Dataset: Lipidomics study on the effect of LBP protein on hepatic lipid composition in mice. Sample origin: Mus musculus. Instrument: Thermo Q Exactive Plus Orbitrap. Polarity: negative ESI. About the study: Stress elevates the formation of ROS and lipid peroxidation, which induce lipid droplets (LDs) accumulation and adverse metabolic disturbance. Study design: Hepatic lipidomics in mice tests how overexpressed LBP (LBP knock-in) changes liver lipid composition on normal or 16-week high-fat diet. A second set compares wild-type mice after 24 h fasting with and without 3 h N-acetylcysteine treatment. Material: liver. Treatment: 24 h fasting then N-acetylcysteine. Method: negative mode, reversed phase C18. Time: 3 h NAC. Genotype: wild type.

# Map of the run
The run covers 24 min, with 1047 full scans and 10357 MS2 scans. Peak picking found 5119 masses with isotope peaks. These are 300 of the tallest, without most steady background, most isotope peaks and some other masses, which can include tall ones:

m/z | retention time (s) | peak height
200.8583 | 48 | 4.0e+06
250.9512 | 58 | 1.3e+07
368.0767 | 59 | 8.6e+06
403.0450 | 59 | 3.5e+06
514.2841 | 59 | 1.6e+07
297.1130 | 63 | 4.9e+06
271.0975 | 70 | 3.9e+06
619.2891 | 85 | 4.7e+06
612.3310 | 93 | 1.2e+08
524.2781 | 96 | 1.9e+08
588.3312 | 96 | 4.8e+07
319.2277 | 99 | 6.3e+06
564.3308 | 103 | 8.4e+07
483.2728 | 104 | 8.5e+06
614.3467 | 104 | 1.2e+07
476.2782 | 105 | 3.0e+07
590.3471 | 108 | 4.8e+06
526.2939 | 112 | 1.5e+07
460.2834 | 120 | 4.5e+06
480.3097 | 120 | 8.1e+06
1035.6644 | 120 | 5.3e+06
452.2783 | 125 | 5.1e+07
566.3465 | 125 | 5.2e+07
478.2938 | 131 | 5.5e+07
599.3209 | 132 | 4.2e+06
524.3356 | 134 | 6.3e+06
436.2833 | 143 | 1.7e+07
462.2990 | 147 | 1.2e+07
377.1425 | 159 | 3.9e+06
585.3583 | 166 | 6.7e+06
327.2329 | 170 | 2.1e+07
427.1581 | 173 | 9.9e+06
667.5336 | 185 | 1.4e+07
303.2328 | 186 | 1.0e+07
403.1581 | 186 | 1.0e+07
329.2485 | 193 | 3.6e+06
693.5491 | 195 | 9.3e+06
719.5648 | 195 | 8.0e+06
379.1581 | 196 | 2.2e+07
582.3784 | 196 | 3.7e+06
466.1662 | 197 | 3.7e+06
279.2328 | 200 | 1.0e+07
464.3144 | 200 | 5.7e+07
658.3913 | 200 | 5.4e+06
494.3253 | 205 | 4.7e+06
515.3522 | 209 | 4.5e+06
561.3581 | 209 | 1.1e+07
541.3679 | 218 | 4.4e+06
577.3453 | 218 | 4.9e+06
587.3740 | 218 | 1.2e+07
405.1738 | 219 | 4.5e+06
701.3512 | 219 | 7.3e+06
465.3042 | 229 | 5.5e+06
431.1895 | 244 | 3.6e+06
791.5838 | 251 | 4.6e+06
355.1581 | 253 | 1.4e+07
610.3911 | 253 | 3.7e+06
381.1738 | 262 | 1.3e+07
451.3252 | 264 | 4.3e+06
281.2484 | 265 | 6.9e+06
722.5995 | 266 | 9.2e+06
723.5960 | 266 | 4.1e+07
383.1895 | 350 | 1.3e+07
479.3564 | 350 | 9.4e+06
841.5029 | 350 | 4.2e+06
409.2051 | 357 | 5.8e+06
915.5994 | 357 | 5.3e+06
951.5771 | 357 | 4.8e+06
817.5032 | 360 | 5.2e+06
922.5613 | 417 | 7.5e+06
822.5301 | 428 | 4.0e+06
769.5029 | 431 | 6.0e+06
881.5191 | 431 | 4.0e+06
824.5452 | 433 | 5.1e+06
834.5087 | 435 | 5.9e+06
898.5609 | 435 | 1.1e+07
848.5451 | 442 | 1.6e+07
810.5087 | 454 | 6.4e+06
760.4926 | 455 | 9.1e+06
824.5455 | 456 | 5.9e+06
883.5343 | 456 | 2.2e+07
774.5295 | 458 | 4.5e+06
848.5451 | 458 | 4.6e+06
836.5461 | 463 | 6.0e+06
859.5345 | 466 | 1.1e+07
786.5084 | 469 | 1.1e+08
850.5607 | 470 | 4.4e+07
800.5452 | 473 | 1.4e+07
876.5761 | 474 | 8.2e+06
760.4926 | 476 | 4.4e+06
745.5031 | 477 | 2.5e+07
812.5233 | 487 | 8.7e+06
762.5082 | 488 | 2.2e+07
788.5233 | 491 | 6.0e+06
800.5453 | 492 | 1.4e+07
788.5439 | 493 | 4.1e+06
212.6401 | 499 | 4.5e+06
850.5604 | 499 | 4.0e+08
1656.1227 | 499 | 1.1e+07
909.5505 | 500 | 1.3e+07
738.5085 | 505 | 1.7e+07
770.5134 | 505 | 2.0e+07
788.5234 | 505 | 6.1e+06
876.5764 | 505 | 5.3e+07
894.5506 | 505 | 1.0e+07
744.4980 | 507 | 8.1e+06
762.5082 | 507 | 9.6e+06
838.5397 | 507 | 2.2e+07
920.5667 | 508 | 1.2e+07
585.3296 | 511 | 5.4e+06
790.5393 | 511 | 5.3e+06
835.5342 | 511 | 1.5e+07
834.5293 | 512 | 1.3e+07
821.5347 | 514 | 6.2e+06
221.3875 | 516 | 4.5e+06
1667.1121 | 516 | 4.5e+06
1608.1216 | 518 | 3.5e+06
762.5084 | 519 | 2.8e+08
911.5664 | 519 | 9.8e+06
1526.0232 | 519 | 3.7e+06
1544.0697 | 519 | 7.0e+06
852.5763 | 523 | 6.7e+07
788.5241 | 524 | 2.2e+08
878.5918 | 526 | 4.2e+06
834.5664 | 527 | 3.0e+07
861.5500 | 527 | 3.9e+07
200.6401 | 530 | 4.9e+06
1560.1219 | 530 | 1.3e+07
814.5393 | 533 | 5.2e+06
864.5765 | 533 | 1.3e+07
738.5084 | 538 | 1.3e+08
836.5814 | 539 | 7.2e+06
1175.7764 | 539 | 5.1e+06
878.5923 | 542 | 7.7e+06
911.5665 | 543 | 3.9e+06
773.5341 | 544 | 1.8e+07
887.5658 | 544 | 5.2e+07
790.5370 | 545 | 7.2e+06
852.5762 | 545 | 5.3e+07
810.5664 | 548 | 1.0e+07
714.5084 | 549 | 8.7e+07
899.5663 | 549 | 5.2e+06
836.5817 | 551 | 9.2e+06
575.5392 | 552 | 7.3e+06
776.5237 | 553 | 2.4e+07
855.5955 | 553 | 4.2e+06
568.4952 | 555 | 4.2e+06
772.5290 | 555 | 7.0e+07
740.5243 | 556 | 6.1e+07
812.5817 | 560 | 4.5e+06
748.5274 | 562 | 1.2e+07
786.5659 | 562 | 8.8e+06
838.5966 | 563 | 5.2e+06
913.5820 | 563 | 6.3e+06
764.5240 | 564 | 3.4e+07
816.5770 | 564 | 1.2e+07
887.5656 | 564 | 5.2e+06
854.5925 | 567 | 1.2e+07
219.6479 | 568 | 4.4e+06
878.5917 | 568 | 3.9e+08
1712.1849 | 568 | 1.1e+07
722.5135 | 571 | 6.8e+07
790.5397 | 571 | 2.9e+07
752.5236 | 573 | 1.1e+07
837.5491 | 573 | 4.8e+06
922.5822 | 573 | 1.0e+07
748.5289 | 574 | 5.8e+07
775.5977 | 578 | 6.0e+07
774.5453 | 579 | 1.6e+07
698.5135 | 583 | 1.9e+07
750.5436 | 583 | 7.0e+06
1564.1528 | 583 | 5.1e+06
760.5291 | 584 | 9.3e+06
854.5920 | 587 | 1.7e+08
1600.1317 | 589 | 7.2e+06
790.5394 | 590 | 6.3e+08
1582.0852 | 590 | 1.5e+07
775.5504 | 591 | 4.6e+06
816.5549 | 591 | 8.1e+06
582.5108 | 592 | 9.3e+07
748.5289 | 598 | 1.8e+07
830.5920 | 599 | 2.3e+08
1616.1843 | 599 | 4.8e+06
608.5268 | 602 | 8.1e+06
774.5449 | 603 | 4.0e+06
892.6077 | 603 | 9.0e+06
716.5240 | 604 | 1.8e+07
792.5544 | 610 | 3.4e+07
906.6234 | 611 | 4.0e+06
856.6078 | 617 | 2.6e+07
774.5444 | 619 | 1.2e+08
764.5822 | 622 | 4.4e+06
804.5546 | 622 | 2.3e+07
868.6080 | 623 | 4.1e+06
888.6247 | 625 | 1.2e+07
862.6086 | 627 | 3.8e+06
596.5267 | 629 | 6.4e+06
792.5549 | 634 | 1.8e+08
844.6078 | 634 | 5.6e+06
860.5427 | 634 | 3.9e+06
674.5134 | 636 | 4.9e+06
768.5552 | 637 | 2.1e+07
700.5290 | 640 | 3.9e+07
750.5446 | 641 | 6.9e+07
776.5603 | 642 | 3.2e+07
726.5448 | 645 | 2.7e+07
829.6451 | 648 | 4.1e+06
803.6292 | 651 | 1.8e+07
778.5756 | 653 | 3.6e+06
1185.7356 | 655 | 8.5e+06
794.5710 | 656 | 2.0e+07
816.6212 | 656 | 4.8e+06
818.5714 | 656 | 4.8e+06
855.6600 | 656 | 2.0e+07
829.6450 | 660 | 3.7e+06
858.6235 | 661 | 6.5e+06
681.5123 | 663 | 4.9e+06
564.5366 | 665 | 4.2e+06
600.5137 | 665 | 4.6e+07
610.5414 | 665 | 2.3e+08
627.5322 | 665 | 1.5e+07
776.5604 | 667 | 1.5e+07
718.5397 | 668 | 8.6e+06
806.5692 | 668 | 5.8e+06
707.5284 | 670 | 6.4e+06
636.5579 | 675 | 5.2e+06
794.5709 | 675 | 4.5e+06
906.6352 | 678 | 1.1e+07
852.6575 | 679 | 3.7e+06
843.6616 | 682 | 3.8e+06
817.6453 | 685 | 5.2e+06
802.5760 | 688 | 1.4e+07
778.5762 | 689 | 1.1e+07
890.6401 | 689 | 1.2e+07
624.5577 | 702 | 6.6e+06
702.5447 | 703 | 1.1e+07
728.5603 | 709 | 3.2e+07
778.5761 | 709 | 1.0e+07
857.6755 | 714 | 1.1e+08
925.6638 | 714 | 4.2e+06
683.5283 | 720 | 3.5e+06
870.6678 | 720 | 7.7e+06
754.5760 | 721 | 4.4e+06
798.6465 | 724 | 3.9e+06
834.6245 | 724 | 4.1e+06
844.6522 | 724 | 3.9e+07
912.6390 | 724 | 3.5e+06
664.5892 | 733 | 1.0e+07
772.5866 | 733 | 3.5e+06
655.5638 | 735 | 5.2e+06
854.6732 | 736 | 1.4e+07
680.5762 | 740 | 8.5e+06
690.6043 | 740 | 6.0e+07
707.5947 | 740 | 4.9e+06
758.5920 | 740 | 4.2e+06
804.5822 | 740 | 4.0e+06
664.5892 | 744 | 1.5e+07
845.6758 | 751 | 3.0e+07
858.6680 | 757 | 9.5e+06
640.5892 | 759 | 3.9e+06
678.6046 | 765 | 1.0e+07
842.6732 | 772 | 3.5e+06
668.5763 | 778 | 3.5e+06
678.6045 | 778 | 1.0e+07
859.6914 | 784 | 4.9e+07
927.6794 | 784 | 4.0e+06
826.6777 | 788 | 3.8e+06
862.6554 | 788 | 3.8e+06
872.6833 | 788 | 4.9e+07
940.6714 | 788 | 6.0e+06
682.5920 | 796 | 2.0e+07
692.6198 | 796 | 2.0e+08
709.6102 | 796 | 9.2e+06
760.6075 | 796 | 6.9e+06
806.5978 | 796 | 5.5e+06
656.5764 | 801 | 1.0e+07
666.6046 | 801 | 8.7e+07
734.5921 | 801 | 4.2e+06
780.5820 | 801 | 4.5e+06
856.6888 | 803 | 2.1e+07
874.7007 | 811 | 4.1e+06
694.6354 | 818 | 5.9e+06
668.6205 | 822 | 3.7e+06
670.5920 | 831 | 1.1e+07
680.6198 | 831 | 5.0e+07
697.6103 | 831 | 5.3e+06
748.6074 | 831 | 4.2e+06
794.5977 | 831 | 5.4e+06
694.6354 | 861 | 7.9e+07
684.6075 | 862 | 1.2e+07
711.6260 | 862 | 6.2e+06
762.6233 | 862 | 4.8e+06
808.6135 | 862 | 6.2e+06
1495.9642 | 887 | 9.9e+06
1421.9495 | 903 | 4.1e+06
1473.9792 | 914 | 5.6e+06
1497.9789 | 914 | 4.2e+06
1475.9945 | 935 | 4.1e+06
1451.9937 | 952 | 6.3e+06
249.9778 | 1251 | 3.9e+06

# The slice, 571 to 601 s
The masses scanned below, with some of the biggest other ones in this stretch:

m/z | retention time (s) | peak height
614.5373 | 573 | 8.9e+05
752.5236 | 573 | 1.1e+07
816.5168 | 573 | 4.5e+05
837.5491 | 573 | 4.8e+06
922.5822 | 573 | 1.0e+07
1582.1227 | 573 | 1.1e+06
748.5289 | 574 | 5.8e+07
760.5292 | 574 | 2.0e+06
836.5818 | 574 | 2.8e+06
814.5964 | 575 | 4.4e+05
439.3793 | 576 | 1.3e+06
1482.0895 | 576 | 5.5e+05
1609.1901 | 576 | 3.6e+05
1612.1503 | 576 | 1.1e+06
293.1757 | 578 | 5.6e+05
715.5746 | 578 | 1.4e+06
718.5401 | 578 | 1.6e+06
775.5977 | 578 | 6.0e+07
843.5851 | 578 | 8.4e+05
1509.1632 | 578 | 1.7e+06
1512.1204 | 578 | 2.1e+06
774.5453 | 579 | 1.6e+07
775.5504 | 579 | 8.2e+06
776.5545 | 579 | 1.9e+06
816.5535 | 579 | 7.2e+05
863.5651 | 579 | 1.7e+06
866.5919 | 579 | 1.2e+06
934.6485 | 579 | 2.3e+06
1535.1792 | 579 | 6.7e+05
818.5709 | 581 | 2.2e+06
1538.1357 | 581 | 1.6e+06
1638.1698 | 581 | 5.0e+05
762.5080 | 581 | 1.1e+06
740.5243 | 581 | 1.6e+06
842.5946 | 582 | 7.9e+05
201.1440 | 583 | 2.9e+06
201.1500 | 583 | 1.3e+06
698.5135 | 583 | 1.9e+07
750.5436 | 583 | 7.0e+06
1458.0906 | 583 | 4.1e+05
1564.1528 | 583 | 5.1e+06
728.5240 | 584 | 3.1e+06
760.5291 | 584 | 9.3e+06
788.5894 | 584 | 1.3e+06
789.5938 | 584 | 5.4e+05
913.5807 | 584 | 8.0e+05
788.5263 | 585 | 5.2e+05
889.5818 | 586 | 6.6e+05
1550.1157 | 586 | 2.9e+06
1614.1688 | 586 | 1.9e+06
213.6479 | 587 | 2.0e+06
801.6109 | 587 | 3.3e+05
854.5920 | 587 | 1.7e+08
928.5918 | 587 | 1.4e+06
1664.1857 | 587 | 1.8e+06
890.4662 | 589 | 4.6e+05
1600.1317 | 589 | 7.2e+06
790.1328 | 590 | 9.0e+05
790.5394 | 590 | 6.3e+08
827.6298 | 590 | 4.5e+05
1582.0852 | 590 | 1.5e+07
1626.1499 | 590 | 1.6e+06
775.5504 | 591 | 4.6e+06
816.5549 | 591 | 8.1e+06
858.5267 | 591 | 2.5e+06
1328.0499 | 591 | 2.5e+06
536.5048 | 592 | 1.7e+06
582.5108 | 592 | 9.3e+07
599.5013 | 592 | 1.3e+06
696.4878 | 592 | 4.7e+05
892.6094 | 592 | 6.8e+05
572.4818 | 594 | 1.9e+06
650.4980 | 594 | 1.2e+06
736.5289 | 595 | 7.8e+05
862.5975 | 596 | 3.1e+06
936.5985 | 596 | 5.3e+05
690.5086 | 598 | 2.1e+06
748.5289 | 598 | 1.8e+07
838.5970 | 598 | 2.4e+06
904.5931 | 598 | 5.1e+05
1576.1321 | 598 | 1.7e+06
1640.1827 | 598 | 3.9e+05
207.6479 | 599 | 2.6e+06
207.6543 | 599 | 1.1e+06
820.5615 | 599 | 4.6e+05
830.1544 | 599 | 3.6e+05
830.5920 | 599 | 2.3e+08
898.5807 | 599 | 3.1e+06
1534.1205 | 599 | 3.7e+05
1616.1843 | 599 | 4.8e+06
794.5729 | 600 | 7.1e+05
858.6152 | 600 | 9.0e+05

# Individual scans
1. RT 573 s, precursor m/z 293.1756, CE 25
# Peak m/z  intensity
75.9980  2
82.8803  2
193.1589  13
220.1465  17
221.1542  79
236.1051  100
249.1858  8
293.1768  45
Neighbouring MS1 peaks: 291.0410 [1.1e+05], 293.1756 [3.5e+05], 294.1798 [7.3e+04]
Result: Likely formula C17H26O4 ([M-H]-, ion C17H25O4-).
Candidates for C17H26O4 [M-H]-, with the chance of each:
CC(C)(C)C1=CC(O)(CCC(=O)O)C=C(C(C)(C)C)C1=O, p=0.36
CCOC(=O)C1=CC(O)(C(C)(C)C)C(=O)C(C(C)(C)C)=C1, p=0.04
(3,5-ditert-butyl-4-hydroxyphenyl) 3-hydroxypropanoate, CC(C)(C)c1cc(OC(=O)CCO)cc(C(C)(C)C)c1O, p=0.04
not listed, p=0.56
Annotated peaks:
193.1589 C13H21O-
220.1465 C14H20O2-•
221.1542 C14H21O2- (C3H4O2 lost)
236.1051 C13H16O4-•
249.1858 C16H25O2- (CO2 lost)
293.1768 precursor

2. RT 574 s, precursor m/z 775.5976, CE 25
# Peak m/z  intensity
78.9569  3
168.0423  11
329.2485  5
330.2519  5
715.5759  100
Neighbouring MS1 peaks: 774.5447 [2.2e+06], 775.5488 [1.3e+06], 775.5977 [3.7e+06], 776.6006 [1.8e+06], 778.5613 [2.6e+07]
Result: [M+HCOO]- of SM 36:1;O2, C41H83N2O6P (rule-based lipid annotation).
Annotated peaks:
168.0423 C4H11NO4P-
329.2485 C22H33O2-
715.5759 C40H80N2O6P- (C2H4O2 lost)

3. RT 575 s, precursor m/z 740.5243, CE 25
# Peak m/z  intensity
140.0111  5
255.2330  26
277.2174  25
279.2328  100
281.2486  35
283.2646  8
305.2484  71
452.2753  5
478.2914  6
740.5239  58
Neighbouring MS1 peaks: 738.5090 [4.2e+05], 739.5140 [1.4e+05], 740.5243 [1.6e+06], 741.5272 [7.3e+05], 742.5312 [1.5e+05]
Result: phosphatidylethanolamine; PE 36:3; C41H76NO8P; [M-H]-.
Annotated peaks:
140.0111 C2H7NO4P-
255.2330 C16H31O2-
277.2174 C18H29O2-
279.2328 C18H31O2-
281.2486 C18H33O2-
283.2646 C18H35O2-
305.2484 C20H33O2-
740.5239 precursor

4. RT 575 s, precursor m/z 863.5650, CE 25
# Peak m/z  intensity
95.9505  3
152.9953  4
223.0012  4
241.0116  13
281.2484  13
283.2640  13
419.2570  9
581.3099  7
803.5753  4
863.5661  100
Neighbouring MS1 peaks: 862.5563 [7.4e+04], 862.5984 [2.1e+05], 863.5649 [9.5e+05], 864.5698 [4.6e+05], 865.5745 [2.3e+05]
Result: PI 18:0_18:1, C45H85O13P, [M-H]-; phosphatidylinositol by its class-specific fragments. Chain lengths come from the fragments; sn-positions and double-bond positions are open.
Annotated peaks:
152.9953 C3H6O5P-
223.0012 C6H8O7P-
241.0116 C6H10O8P-
281.2484 C18H33O2-
283.2640 C18H35O2-
419.2570 C21H40O6P-
581.3099 C27H50O11P-
863.5661 precursor

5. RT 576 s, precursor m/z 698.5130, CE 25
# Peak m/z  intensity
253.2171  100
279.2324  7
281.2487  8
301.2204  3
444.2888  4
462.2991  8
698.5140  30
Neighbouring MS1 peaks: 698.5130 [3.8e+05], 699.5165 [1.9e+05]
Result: [M-H]- of PE O-34:3, C39H74NO7P.
Annotated peaks:
253.2171 C16H29O2-
279.2324 C18H31O2-
281.2487 C18H33O2-
462.2991 C23H45NO6P-
698.5140 precursor

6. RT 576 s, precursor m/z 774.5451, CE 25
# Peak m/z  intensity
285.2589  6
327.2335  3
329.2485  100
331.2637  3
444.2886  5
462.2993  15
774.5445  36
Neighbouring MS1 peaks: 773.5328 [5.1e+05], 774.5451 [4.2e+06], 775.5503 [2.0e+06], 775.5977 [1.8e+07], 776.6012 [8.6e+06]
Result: A weak lead: PE O-40:7, C45H78NO7P, [M-H]-.
Annotated peaks:
285.2589 C21H33-
329.2485 C22H33O2-
444.2886 C23H43NO5P-
462.2993 C23H45NO6P-
774.5445 precursor

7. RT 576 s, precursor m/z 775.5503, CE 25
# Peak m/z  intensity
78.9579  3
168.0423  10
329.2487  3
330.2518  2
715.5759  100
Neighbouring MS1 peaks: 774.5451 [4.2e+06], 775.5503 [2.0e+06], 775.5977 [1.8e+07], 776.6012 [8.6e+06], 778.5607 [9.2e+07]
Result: The ion is C45H77NO7P-. The selected precursor is its M+1 isotope peak. The spectrum may be mixed.

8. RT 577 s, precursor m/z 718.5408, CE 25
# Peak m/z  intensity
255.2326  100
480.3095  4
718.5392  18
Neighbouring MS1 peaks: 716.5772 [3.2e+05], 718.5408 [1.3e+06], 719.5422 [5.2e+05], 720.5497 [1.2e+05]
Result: Likely the lipid PE 34:0 (C39H78NO8P, [M-H]-).
Annotated peaks:
255.2326 C16H31O2-
718.5392 precursor

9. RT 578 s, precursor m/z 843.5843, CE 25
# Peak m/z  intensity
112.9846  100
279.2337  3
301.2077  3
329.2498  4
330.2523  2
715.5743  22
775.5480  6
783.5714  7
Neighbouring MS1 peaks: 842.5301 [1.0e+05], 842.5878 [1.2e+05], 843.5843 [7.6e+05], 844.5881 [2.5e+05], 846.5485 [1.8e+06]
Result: Comes out with scan 2, and together they fit one molecule, C41H83N2O6P, as [M+HCOO]- there and [M+HCOO+HCOONa]- here. So this ion is probably C43H85N2NaO10P-.
Annotated peaks:
112.9846 C2H2NaO4-

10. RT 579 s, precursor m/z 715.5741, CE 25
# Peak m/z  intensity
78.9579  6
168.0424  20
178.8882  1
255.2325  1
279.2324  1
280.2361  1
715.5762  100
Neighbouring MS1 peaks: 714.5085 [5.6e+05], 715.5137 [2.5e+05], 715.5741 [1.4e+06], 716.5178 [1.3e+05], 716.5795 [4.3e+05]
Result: Elutes with scan 2, which has this ion among its fragments, so it may be a piece broken off in the ion source. From this scan alone: Tentative composition C40H80N2O6P-. This ion alone may not settle the call.
Annotated peaks:
168.0424 C4H11NO4P-
279.2324 C18H31O2-
715.5762 precursor

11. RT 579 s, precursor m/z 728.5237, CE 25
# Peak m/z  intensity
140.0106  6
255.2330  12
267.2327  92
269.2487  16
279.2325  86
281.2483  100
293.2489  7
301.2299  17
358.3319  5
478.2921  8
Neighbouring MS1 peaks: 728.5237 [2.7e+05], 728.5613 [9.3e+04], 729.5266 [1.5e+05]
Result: Lipid: PE 17:1_18:1 (C40H76NO8P, [M-H]-).
Annotated peaks:
255.2330 C16H31O2-
267.2327 C17H31O2-
269.2487 C17H33O2-
279.2325 C18H31O2-
281.2483 C18H33O2-
293.2489 C19H33O2-
358.3319 C21H44NO3-
478.2921 C23H45NO7P-

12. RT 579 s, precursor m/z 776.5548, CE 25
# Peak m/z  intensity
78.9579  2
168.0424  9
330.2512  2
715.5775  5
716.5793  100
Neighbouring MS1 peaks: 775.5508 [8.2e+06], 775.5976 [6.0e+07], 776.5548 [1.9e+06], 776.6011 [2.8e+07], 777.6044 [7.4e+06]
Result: Tentative composition C42H80O10P-. The selected precursor is its M+1 isotope peak. The spectrum may be mixed.

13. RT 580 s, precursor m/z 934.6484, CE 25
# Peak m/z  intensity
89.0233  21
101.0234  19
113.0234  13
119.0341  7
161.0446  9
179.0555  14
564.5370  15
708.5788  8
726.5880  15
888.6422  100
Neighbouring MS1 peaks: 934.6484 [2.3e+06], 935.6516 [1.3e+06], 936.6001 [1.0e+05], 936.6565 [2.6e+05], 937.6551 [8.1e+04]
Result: The ion is C49H92NO15-.
Annotated peaks:
101.0234 C4H5O3-
113.0234 C5H5O3-
119.0341 C4H7O4-
161.0446 C6H9O5-
179.0555 C6H11O6-
564.5370 C36H70NO3-
708.5788 C42H78NO7-
726.5880 C42H80NO8-
888.6422 C48H90NO13- (CH2O2 lost)

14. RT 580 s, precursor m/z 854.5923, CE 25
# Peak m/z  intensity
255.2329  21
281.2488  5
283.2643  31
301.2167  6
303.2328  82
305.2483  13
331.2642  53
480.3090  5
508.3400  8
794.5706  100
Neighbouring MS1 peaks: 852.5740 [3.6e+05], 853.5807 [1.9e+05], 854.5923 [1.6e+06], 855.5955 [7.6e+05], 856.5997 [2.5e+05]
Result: phosphatidylcholine; PC 38:4; C46H84NO8P; [M+HCOO]-.
Annotated peaks:
255.2329 C16H31O2-
281.2488 C18H33O2-
283.2643 C18H35O2-
301.2167 C20H29O2-
303.2328 C20H31O2-
305.2483 C20H33O2-
331.2642 C22H35O2-
480.3090 C23H47NO7P-
508.3400 C25H51NO7P-
794.5706 C45H81NO8P- (C2H4O2 lost)

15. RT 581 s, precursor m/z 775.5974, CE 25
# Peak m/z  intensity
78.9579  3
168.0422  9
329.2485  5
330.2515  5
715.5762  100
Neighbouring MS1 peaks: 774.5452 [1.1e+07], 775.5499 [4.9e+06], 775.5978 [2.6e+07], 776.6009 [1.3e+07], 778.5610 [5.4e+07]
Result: SM 36:1;O2, C41H83N2O6P, [M+HCOO]-; sphingomyelin by its class-specific fragments.
Annotated peaks:
168.0422 C4H11NO4P-
329.2485 C22H33O2-
715.5762 C40H80N2O6P- (C2H4O2 lost)

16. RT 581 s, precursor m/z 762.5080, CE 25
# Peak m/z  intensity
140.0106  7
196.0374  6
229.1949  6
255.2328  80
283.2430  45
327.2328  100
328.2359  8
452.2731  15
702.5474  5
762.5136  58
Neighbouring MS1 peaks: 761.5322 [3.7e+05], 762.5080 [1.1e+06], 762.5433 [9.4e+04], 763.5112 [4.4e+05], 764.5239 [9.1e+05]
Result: Lipid: PE 16:0_22:6 (C43H74NO8P, [M-H]-). Chain lengths come from the fragments; sn-positions and double-bond positions are open.
Annotated peaks:
196.0374 C5H11NO5P-
255.2328 C16H31O2-
283.2430 C21H31-
327.2328 C22H31O2-
762.5136 precursor

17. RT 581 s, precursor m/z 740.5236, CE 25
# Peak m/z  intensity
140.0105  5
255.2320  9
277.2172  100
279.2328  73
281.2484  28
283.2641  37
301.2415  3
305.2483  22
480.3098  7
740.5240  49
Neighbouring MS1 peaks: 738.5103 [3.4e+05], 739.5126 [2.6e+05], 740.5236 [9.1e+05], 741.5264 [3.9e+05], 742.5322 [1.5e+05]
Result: Lipid: PE 36:3 (C41H76NO8P, [M-H]-).
Annotated peaks:
255.2320 C16H31O2-
277.2172 C18H29O2-
279.2328 C18H31O2-
281.2484 C18H33O2-
283.2641 C18H35O2-
305.2483 C20H33O2-
480.3098 C23H47NO7P-
740.5240 precursor

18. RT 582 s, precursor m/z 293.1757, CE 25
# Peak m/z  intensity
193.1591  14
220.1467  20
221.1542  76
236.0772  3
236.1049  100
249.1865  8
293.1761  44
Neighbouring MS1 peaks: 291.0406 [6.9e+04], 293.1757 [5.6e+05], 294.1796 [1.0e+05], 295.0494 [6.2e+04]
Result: The ion is C17H25O4-.
Annotated peaks:
193.1591 C13H21O-
220.1467 C14H20O2-•
221.1542 C14H21O2- (C3H4O2 lost)
236.1049 C13H16O4-•
249.1865 C16H25O2- (CO2 lost)
293.1761 precursor

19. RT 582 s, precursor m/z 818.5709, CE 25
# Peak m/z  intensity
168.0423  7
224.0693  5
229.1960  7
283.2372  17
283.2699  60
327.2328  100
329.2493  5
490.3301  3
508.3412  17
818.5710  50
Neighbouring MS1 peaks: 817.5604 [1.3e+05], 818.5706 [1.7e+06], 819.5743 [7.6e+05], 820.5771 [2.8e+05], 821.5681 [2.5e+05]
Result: Likely formula C47H82NO8P ([M-H]-, ion C47H81NO8P-). Likely class: Glycerophospholipids.
Annotated peaks:
168.0423 C4H11NO4P-
224.0693 C7H15NO5P-
229.1960 C17H25-
327.2328 C22H31O2-
508.3412 C25H51NO7P-
818.5710 precursor

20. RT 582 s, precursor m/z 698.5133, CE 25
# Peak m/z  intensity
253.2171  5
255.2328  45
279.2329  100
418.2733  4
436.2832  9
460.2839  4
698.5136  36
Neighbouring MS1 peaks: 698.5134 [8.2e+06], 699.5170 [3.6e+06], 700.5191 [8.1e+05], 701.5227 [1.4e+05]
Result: Likely formula C39H74NO7P ([M-H]-, ion C39H73NO7P-).
Annotated peaks:
253.2171 C16H29O2-
255.2328 C16H31O2-
279.2329 C18H31O2-
436.2832 C21H43NO6P-
698.5136 precursor

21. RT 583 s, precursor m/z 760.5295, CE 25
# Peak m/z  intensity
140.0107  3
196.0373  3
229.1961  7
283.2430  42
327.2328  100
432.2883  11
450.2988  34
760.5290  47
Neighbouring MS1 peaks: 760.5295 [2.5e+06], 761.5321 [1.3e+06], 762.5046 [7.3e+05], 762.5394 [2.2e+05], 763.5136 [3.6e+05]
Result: Likely formula C44H76NO7P ([M-H]-, ion C44H75NO7P-). Likely class: Glycerophospholipids.
Annotated peaks:
229.1961 C17H25-
283.2430 C21H31-
327.2328 C22H31O2-
432.2883 C22H43NO5P-
450.2988 C22H45NO6P-
760.5290 precursor

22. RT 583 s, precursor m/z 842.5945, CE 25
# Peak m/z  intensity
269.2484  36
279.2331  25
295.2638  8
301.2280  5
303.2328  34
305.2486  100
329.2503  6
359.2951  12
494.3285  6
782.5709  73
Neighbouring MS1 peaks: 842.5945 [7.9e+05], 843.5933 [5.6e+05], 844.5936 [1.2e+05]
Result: The fragments point to phosphatidylcholine: PC 17:0_20:3, C45H84NO8P, [M+HCOO]-. Double-bond positions are not determined.
Annotated peaks:
269.2484 C17H33O2-
279.2331 C18H31O2-
295.2638 C19H35O2-
303.2328 C20H31O2-
305.2486 C20H33O2-
359.2951 C24H39O2-
782.5709 C44H81NO8P- (C2H4O2 lost)

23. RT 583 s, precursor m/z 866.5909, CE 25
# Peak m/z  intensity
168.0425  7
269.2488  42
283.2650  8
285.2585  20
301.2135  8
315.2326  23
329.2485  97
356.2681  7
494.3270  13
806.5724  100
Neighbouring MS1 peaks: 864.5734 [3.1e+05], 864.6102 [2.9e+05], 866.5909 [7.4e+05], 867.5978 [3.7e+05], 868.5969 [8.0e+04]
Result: [M+HCOO]- of PC 17:0_22:5, C47H84NO8P (rule-based lipid annotation).
Annotated peaks:
168.0425 C4H11NO4P-
269.2488 C17H33O2-
285.2585 C21H33-
315.2326 C21H31O2-
329.2485 C22H33O2-

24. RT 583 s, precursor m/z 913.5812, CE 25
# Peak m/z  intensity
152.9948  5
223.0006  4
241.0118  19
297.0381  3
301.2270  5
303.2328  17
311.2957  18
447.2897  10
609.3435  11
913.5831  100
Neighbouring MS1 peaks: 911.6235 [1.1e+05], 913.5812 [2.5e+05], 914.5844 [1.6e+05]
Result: [M-H]- of PI 20:0_20:4, C49H87O13P (rule-based lipid annotation).
Annotated peaks:
152.9948 C3H6O5P-
223.0006 C6H8O7P-
241.0118 C6H10O8P-
297.0381 C9H14O9P-
303.2328 C20H31O2-
311.2957 C20H39O2-
447.2897 C30H39O3-
913.5831 precursor

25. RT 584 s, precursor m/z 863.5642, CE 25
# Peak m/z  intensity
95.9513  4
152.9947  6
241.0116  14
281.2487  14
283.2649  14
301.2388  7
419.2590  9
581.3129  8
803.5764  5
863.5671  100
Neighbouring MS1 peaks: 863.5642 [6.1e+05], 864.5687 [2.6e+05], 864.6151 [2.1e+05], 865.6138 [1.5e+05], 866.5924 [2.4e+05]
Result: The fragments point to phosphatidylinositol: PI 18:0_18:1, C45H85O13P, [M-H]-.
Annotated peaks:
241.0116 C6H10O8P-
281.2487 C18H33O2-
283.2649 C18H35O2-
301.2388 C17H33O4-
419.2590 C28H35O3-
863.5671 precursor

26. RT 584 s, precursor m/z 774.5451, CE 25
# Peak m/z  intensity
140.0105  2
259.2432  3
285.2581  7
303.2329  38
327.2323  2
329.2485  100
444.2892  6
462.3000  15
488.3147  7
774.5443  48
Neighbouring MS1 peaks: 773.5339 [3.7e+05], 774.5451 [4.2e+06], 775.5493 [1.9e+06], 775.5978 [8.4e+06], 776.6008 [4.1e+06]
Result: Likely formula C45H78NO7P ([M-H]-, ion C45H77NO7P-).
Annotated peaks:
285.2581 C21H33-
303.2329 C20H31O2-
329.2485 C22H33O2-
444.2892 C23H43NO5P-
488.3147 C25H47NO6P-
774.5443 precursor

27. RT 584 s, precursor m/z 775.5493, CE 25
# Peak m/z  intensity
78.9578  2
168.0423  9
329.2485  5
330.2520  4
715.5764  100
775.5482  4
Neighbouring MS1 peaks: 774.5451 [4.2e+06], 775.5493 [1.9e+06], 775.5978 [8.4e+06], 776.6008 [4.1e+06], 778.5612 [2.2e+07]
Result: The ion is C42H80O10P-. This scan alone may not settle the call. The spectrum may be mixed.

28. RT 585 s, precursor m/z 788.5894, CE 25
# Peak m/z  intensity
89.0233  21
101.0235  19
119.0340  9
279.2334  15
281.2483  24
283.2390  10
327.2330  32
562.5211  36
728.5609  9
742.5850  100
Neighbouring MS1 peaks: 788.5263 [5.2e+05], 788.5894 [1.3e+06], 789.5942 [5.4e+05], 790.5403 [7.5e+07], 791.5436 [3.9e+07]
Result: Tentative composition C43H82NO11-.
Annotated peaks:
101.0235 C4H5O3-
119.0340 C4H7O4-
279.2334 C18H31O2-
281.2483 C18H33O2-
327.2330 C22H31O2-
562.5211 C36H68NO3-
742.5850 C42H80NO9- (CH2O2 lost)

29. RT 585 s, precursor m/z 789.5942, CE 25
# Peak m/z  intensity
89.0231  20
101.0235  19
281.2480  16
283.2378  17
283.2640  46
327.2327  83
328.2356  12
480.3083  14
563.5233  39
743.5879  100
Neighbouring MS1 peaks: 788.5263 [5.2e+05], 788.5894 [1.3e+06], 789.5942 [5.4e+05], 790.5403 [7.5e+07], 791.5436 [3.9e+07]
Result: Tentative composition C43H82NO11-. The selected precursor is its M+1 isotope peak.

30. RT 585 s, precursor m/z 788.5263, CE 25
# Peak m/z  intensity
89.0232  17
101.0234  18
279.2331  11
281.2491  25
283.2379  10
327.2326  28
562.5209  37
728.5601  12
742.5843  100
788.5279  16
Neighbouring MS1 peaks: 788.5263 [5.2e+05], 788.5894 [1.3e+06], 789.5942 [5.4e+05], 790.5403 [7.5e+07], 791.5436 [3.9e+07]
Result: The ion is C45H75NO8P-. This scan alone may not settle the call. The spectrum may be mixed.

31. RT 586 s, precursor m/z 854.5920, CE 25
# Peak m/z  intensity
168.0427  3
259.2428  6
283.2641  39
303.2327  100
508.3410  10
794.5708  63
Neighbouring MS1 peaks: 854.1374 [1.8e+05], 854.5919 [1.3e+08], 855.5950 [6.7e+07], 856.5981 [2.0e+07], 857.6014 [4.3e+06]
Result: phosphatidylcholine; PC 18:0_20:4; C46H84NO8P; [M+HCOO]-.
Annotated peaks:
259.2428 C19H31-
283.2641 C18H35O2-
303.2327 C20H31O2-
508.3410 C25H51NO7P-
794.5708 C45H81NO8P- (C2H4O2 lost)

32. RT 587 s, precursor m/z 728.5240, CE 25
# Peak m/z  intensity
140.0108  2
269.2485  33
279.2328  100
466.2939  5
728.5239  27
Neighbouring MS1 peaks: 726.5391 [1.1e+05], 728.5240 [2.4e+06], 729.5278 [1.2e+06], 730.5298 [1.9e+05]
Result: Lipid: PE 17:0_18:2 (C40H76NO8P, [M-H]-).
Annotated peaks:
269.2485 C17H33O2-
279.2328 C18H31O2-
466.2939 C22H45NO7P-
728.5239 precursor

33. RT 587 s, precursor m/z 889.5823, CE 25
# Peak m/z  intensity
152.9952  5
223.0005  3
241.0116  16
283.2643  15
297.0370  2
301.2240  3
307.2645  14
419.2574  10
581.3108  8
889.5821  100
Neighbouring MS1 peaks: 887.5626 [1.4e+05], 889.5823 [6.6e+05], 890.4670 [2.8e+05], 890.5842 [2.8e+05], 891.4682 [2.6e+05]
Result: The fragments point to phosphatidylinositol: PI 18:0_20:2, C47H87O13P, [M-H]-. Double-bond positions are not determined.
Annotated peaks:
152.9952 C3H6O5P-
223.0005 C6H8O7P-
241.0116 C6H10O8P-
283.2643 C18H35O2-
297.0370 C9H14O9P-
307.2645 C20H35O2-
419.2574 C21H40O6P-
581.3108 C27H50O11P-
889.5821 precursor

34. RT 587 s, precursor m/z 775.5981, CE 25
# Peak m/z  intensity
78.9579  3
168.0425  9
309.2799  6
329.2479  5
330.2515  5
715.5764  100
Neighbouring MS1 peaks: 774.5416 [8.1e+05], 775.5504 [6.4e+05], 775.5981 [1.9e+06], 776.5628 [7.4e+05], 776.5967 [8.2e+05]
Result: [M+HCOO]- of SM 36:1;O2, C41H83N2O6P (rule-based lipid annotation).
Annotated peaks:
168.0425 C4H11NO4P-
309.2799 C20H37O2-
329.2479 C22H33O2-
715.5764 C40H80N2O6P- (C2H4O2 lost)

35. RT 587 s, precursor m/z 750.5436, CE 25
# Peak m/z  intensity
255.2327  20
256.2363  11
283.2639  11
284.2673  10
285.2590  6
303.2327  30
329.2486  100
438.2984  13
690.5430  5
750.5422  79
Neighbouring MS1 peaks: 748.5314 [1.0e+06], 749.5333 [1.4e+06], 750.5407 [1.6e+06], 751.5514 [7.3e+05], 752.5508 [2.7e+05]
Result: [M-H]- of C43H78NO7P. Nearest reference: PE O-38:5; the fit is partial.
Annotated peaks:
303.2327 C20H31O2-
329.2486 C22H33O2-
750.5422 precursor

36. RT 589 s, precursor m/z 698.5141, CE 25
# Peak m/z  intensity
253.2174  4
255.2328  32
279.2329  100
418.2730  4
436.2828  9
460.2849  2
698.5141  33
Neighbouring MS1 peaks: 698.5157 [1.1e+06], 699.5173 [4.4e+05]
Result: Likely formula C39H74NO7P ([M-H]-, ion C39H73NO7P-).
Annotated peaks:
253.2174 C16H29O2-
255.2328 C16H31O2-
279.2329 C18H31O2-
436.2828 C21H43NO6P-
698.5141 precursor

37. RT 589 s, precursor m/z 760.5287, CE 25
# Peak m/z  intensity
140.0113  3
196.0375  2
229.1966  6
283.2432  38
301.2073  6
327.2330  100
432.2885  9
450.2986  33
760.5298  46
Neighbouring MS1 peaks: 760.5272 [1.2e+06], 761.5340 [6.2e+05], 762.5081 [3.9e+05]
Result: Likely formula C44H76NO7P ([M-H]-, ion C44H75NO7P-). Likely class: Glycerophospholipids.
Annotated peaks:
229.1966 C17H25-
283.2432 C21H31-
327.2330 C22H31O2-
432.2885 C22H43NO5P-
450.2986 C22H45NO6P-
760.5298 precursor

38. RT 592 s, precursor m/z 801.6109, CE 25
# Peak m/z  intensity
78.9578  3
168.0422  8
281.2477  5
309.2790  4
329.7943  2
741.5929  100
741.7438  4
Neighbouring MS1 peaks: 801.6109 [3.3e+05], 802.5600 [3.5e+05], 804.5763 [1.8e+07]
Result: Fragments are those of a sphingomyelin. Mass fits SM 38:2;O2, C43H85N2O6P, as [M+HCOO]-.
Annotated peaks:
168.0422 C4H11NO4P-
281.2477 C18H33O2-
741.5929 C42H82N2O6P- (C2H4O2 lost)

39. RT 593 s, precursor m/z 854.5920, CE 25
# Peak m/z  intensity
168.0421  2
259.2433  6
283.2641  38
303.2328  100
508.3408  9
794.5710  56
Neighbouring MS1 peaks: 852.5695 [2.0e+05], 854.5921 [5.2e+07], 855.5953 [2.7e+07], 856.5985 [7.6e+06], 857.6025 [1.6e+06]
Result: phosphatidylcholine; PC 18:0_20:4; C46H84NO8P; [M+HCOO]-.
Annotated peaks:
259.2433 C19H31-
283.2641 C18H35O2-
303.2328 C20H31O2-
508.3408 C25H51NO7P-
794.5710 C45H81NO8P- (C2H4O2 lost)

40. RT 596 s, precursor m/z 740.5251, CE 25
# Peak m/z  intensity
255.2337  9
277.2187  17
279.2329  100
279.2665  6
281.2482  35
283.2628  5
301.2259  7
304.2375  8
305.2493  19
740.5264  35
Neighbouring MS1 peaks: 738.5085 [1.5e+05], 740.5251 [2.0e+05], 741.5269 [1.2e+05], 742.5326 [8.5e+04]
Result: A weak lead: PE 36:3, C41H76NO8P, [M-H]-.
Annotated peaks:
255.2337 C16H31O2-
279.2329 C18H31O2-
281.2482 C18H33O2-
305.2493 C20H33O2-
740.5264 precursor

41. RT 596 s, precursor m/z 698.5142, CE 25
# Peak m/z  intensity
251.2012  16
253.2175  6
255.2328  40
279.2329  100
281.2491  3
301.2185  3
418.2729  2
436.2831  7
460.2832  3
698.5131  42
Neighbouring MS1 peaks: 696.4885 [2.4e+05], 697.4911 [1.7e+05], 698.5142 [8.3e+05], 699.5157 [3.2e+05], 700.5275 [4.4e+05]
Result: Likely formula C39H74NO7P ([M-H]-, ion C39H73NO7P-).
Annotated peaks:
251.2012 C16H27O2-
253.2175 C16H29O2-
255.2328 C16H31O2-
279.2329 C18H31O2-
436.2831 C21H43NO6P-
698.5131 precursor

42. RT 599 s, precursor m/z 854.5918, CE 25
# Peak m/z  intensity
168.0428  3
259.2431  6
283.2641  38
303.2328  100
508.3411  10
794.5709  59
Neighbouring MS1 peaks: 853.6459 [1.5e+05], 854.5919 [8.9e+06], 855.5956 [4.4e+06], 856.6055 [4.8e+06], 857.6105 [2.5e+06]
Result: PC 18:0_20:4, C46H84NO8P, [M+HCOO]-; phosphatidylcholine by its class-specific fragments.
Annotated peaks:
259.2431 C19H31-
283.2641 C18H35O2-
303.2328 C20H31O2-
508.3411 C25H51NO7P-
794.5709 C45H81NO8P- (C2H4O2 lost)

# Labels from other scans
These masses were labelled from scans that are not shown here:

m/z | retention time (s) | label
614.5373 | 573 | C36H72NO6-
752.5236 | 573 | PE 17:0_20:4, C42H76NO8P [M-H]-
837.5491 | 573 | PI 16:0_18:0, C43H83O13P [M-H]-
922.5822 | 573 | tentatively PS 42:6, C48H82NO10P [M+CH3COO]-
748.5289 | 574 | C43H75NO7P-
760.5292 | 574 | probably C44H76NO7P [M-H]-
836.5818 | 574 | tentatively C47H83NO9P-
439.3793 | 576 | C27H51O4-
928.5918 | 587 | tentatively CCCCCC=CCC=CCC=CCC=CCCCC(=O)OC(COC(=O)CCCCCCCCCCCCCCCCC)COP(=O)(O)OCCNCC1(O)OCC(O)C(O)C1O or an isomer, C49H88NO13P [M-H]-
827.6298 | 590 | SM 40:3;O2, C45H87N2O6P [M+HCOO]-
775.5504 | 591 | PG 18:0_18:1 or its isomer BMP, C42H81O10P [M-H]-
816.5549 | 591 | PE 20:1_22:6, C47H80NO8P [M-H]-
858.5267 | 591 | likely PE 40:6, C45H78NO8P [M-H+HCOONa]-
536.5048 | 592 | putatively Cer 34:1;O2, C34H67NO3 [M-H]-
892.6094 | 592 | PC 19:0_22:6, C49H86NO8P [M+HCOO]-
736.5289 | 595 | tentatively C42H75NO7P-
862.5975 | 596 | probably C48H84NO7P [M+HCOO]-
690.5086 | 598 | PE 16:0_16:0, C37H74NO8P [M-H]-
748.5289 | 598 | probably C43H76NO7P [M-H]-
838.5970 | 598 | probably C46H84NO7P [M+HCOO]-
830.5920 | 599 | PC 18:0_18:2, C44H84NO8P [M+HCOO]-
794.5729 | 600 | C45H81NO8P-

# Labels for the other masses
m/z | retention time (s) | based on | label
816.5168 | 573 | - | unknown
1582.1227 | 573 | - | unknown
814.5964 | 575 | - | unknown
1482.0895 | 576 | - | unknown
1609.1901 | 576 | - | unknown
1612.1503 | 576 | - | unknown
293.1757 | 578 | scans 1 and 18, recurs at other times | probably C17H26O4 [M-H]- (perhaps background, or a peak's tail)
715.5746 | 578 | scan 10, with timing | C40H80N2O6P-, probably an in-source fragment of the molecule that gives 775.5977 (SM 36:1;O2)
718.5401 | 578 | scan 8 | likely PE 34:0, C39H78NO8P [M-H]-
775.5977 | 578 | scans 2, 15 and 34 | SM 36:1;O2, C41H83N2O6P [M+HCOO]-
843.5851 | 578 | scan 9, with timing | probably [M+HCOO+HCOONa]- of the molecule that gives 775.5977 (SM 36:1;O2)
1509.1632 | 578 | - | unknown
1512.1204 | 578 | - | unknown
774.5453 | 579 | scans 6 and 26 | tentatively PE O-40:7, C45H78NO7P [M-H]-
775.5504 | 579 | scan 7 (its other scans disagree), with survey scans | probably an isotope peak of 774.5453
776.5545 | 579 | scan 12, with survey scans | probably an isotope peak of 774.5453
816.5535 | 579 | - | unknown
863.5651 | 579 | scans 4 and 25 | PI 18:0_18:1, C45H85O13P [M-H]-
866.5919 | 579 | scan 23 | PC 17:0_22:5, C47H84NO8P [M+HCOO]-
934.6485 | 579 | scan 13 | C49H92NO15-
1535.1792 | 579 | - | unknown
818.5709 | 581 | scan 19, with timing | probably C47H82NO8P [M-H]-, though it may just be [M+Na-2H]- of the molecule that gives 842.5946 (PC 17:0_20:3)
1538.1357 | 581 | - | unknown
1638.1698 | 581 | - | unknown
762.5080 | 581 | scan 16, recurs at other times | PE 16:0_22:6, C43H74NO8P [M-H]- (perhaps background, or a peak's tail)
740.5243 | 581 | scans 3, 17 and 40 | PE 36:3, C41H76NO8P [M-H]-
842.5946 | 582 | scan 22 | PC 17:0_20:3, C45H84NO8P [M+HCOO]-
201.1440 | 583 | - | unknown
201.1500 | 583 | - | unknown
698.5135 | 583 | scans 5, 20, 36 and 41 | PE O-34:3, C39H74NO7P [M-H]-
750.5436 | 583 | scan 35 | tentatively PE O-38:5 or an isomer, C43H78NO7P [M-H]-
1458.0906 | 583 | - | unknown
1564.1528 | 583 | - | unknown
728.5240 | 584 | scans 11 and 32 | PE 17:1_18:1, C40H76NO8P [M-H]-
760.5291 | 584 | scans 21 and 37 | probably C44H76NO7P [M-H]-
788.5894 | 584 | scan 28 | tentatively C43H82NO11-
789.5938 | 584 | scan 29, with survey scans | probably an isotope peak of 788.5894
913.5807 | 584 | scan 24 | PI 20:0_20:4, C49H87O13P [M-H]-
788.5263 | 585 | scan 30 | probably C45H75NO8P- (the spectrum may be mixed)
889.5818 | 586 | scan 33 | PI 18:0_20:2, C47H87O13P [M-H]-
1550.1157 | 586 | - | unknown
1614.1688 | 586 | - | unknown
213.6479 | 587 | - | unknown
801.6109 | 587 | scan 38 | SM 38:2;O2, C43H85N2O6P [M+HCOO]-
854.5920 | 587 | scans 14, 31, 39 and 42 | PC 38:4, C46H84NO8P [M+HCOO]-
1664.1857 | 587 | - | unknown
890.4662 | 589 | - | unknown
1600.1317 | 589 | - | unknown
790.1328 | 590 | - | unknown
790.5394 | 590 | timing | probably [M-H]- of the molecule that gives 858.5267 (likely PE 40:6)
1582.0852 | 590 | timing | probably [2M-H]- of the molecule that gives 858.5267 (likely PE 40:6)
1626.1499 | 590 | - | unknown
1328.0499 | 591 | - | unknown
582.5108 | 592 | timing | probably [M+HCOO]- of the molecule that gives 536.5048 (putatively Cer 34:1;O2)
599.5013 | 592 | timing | probably [M+NO3]- of the molecule that gives 536.5048 (putatively Cer 34:1;O2)
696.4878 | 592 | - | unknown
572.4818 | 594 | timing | probably [M+Cl]- of the molecule that gives 536.5048 (putatively Cer 34:1;O2)
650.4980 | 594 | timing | probably [M+CF3COO]- of the molecule that gives 536.5048 (putatively Cer 34:1;O2)
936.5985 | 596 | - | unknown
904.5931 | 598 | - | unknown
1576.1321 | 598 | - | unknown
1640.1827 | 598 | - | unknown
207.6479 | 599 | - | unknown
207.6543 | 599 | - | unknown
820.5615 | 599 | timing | probably [M+Cl]- of the molecule that gives 830.5920 (PC 18:0_18:2)
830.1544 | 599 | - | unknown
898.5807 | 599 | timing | probably [M+HCOO+HCOONa]- of the molecule that gives 830.5920 (PC 18:0_18:2)
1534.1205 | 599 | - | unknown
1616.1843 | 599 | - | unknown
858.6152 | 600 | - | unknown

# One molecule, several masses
- At 578 s, 3 masses probably come from one molecule, SM 36:1;O2 (C41H83N2O6P): 775.5977 [M+HCOO]-, 843.5851 [M+HCOO+HCOONa]- and 715.5746 fragment.
- At 591 s, 3 masses probably come from one molecule, likely PE 40:6 (C45H78NO8P): 858.5267 [M-H+HCOONa]-, 790.5394 [M-H]- and 1582.0852 [2M-H]-.
- At 592 s, 5 masses probably come from one molecule, putatively Cer 34:1;O2 (C34H67NO3): 536.5048 [M-H]-, 582.5108 [M+HCOO]-, 572.4818 [M+Cl]-, 599.5013 [M+NO3]- and 650.4980 [M+CF3COO]-.
- At 599 s, 3 masses probably come from one molecule, PC 18:0_18:2 (C44H84NO8P): 830.5920 [M+HCOO]-, 820.5615 [M+Cl]- and 898.5807 [M+HCOO+HCOONa]-.